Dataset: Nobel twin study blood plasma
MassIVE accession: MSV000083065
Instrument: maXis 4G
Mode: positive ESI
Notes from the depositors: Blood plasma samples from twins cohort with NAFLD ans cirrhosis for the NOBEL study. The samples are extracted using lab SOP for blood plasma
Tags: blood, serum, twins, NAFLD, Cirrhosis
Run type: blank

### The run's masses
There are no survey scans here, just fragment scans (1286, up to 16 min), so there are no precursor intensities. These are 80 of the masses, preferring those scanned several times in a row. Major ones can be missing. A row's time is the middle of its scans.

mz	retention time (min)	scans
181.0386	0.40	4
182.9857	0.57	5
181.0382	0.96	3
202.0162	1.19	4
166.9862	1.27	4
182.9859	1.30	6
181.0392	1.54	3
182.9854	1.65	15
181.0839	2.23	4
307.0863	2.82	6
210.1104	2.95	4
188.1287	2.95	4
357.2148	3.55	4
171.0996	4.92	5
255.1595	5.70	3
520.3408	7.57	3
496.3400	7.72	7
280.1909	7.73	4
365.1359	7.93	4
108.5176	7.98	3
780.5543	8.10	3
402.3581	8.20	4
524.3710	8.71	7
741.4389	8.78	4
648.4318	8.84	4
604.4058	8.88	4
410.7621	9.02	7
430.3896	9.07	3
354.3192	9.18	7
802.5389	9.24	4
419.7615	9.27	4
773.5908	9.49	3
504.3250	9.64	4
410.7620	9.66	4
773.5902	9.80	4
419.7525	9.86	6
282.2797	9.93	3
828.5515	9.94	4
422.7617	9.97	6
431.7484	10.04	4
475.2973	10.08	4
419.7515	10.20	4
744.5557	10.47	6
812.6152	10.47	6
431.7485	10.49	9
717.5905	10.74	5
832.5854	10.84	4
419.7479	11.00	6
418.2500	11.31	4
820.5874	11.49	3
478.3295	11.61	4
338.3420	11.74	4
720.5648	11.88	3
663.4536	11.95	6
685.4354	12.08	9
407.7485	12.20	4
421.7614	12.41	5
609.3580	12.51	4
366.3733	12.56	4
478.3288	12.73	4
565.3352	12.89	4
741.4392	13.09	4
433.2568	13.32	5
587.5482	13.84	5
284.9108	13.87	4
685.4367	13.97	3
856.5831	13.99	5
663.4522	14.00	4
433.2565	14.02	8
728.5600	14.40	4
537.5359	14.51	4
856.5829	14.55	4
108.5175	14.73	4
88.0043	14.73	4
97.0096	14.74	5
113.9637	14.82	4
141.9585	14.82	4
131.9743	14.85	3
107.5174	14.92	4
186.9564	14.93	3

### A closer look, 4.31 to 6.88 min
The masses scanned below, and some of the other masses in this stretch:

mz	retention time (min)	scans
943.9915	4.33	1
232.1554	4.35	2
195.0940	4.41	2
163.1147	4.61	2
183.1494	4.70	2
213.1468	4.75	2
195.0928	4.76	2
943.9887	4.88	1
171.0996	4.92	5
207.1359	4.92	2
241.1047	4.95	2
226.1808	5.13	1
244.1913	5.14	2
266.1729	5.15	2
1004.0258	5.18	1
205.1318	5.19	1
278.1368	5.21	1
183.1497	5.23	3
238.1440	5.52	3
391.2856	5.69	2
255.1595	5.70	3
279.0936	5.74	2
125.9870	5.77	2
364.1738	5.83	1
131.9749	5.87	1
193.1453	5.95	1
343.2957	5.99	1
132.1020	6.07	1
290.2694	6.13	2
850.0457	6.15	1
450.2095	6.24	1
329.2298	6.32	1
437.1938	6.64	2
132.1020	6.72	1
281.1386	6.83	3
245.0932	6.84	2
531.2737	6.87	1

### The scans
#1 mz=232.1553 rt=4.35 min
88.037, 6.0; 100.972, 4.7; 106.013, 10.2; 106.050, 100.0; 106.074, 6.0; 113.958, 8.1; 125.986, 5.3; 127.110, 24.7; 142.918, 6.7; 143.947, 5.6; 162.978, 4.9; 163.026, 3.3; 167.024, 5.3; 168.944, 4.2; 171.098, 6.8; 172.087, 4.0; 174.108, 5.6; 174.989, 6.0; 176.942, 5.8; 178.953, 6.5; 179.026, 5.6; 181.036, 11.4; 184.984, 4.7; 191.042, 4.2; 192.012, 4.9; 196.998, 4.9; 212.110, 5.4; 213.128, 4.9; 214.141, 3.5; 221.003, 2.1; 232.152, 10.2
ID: Composition C11H22NO4+; not identified further. (p = 0.98).
Peak formulas, by exact mass:
232.152: precursor
106.050: C3H8NO3+
106.013: C2H4NO4+

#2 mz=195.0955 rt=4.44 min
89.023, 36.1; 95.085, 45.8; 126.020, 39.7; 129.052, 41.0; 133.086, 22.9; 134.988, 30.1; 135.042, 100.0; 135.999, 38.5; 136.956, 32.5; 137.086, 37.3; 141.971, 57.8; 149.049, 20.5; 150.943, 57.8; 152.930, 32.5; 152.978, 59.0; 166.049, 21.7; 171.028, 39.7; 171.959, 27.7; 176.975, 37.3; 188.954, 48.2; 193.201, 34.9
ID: Unknown.

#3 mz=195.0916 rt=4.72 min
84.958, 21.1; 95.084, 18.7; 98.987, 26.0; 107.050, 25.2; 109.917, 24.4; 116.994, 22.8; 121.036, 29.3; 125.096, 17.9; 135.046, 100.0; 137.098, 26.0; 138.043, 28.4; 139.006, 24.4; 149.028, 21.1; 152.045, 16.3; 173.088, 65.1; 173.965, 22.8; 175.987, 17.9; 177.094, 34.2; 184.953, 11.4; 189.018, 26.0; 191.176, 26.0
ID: Unknown.

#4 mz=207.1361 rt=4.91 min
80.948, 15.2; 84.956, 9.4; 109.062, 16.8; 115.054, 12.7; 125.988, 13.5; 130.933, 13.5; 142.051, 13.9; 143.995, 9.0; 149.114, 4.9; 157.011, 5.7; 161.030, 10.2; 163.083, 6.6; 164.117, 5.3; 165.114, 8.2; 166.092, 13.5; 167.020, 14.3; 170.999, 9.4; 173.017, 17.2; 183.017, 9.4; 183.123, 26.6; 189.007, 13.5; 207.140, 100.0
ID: Unknown.

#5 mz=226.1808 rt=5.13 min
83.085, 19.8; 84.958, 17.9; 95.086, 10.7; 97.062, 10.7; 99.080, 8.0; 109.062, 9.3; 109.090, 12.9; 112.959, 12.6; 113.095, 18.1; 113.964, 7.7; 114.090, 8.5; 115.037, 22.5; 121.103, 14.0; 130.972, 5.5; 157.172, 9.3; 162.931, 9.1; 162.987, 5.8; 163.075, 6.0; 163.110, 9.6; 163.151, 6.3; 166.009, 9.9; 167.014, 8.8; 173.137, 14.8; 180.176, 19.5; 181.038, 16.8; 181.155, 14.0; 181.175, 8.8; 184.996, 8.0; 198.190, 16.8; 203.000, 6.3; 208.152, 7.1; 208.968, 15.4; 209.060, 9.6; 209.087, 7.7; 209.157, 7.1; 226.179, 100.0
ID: Ion formula probably C13H24NO2+.

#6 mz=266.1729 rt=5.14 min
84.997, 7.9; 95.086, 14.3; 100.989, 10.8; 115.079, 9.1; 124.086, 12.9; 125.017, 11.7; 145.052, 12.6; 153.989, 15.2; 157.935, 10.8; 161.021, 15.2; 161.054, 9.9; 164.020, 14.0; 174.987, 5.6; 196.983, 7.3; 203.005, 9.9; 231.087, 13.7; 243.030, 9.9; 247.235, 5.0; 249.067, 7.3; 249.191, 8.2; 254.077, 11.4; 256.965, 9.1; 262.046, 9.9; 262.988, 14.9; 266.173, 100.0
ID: Composition C13H25NNaO3+; not identified further. This ion alone may not settle the call.

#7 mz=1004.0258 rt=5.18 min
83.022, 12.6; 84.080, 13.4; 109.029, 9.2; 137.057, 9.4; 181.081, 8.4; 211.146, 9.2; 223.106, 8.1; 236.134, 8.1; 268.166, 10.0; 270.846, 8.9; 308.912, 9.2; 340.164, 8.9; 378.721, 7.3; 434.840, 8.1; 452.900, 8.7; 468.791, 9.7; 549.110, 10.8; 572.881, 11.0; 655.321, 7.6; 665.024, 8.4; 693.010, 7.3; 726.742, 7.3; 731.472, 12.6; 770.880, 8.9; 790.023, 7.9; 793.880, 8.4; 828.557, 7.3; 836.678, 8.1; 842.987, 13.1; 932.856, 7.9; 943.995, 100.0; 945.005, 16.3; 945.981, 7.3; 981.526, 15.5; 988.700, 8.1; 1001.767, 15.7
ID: Unassigned.

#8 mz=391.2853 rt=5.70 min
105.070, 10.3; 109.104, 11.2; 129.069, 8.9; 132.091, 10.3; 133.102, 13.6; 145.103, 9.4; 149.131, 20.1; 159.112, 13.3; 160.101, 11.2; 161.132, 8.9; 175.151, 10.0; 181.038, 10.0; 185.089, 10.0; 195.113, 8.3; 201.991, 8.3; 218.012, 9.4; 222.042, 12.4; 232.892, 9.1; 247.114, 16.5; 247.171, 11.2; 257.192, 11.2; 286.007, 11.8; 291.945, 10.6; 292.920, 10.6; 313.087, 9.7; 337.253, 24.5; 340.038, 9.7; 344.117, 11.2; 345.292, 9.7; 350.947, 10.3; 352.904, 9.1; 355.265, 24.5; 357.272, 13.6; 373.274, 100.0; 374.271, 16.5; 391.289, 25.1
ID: Composition C24H39O4+; not identified further.

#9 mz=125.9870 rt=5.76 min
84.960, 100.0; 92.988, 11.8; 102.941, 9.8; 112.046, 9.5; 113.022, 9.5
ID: Ion formula probably C3H6Cl2N+. (p = 0.62).
Peak formulas, by exact mass:
84.960: CH3Cl2+ (C2H3N lost)

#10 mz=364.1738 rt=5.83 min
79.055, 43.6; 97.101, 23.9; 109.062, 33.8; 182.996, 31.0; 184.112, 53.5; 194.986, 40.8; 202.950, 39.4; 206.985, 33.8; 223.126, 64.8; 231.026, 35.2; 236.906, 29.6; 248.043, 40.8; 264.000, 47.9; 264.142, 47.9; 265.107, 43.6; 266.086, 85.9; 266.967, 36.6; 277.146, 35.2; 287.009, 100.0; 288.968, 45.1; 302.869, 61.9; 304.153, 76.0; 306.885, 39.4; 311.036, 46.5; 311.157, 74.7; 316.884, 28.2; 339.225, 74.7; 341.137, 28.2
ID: Losses from the precursor: C2H4O2 to 304.153, C6H12O6 to 184.112.

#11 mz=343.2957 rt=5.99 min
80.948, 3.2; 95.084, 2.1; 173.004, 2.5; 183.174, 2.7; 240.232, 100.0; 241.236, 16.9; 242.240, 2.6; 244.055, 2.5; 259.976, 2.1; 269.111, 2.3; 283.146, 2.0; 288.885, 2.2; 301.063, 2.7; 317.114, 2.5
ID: Ion formula probably C19H39N2O3+. A better scan would help confirm this. (p = 0.88).
Peak formulas, by exact mass:
240.232: C15H30NO+

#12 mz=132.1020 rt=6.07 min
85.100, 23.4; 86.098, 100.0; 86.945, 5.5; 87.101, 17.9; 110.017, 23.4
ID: Composition C6H14NO2+; not identified further.

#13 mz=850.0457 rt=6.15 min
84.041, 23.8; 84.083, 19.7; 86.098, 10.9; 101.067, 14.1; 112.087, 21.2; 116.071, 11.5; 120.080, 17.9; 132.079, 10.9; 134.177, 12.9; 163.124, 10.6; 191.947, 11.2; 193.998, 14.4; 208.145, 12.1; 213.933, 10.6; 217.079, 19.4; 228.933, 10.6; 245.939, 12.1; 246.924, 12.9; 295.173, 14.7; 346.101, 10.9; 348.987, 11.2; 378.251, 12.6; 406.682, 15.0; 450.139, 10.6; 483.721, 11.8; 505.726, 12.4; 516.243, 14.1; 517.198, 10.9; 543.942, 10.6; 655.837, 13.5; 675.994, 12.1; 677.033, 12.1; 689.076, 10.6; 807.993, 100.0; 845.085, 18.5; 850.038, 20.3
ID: No confident match or formula.

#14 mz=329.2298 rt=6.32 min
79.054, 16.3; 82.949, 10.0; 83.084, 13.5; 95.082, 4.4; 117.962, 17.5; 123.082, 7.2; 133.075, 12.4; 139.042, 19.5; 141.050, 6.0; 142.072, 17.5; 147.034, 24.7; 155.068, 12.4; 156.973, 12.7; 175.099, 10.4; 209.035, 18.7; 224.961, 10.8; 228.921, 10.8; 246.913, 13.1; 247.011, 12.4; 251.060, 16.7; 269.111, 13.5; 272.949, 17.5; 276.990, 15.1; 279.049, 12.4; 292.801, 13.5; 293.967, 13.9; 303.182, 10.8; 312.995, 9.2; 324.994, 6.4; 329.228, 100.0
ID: Composition C16H34NaO5+; not identified further. This ion alone may not settle the call. Much of the strong signal is not assigned to this ion.

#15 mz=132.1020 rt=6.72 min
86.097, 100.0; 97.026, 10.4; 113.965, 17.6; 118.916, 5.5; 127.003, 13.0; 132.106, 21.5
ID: C6H14NO2+; most likely C6H13NO2 as [M+H]+. No structure assigned. (p = 0.94).
Peak formulas, by exact mass:
86.097: C5H12N+ (CH2O2 lost)

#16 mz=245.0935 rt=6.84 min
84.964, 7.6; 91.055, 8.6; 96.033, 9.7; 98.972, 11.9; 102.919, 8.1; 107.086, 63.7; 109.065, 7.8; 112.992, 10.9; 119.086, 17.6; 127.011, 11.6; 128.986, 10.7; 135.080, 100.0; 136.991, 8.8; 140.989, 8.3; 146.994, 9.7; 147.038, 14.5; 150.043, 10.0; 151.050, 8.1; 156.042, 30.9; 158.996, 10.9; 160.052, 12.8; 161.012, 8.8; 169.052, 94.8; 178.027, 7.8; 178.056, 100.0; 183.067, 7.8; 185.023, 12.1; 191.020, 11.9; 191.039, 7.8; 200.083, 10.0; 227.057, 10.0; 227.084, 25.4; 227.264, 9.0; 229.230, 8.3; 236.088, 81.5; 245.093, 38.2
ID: Losses from the precursor: H2O to 227.084.

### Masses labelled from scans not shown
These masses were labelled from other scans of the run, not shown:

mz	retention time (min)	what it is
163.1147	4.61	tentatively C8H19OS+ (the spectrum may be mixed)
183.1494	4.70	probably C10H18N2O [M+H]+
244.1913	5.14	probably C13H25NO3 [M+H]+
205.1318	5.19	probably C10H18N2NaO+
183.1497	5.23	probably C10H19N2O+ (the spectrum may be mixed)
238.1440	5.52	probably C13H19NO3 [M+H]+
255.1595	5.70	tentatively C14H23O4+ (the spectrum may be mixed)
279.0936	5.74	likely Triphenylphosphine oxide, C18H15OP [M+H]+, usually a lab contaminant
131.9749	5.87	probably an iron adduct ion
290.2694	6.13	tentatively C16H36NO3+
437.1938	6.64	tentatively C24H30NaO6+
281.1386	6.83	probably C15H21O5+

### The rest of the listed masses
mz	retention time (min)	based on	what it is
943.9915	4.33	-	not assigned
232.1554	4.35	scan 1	C11H22NO4+
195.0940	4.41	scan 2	not assigned
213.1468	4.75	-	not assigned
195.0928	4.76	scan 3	not assigned
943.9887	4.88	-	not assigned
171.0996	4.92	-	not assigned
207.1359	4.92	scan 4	not assigned
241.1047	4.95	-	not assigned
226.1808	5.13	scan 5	tentatively C13H24NO2+
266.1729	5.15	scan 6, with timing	probably [M+Na]+ of the molecule that gives 244.1913 (C13H25NO3)
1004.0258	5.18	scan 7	not assigned
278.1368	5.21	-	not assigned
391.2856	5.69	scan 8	probably C24H39O4+
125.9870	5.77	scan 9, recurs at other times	tentatively C3H6Cl2N+ (perhaps background, or a peak's tail)
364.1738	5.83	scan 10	not assigned
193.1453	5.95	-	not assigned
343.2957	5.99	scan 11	tentatively C19H39N2O3+
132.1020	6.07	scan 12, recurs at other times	probably C6H14NO2+ (perhaps background, or a peak's tail)
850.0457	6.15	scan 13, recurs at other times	not assigned (perhaps background, or a peak's tail)
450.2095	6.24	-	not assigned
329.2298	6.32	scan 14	probably C16H34NaO5+ (the spectrum may be mixed)
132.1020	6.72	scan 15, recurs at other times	probably C6H13NO2 [M+H]+ (perhaps background, or a peak's tail)
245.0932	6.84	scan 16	not assigned
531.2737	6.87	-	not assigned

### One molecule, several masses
- At 5.14 min, 2 masses probably come from one molecule, C13H25NO3: 244.1913 [M+H]+ and 266.1729 [M+Na]+.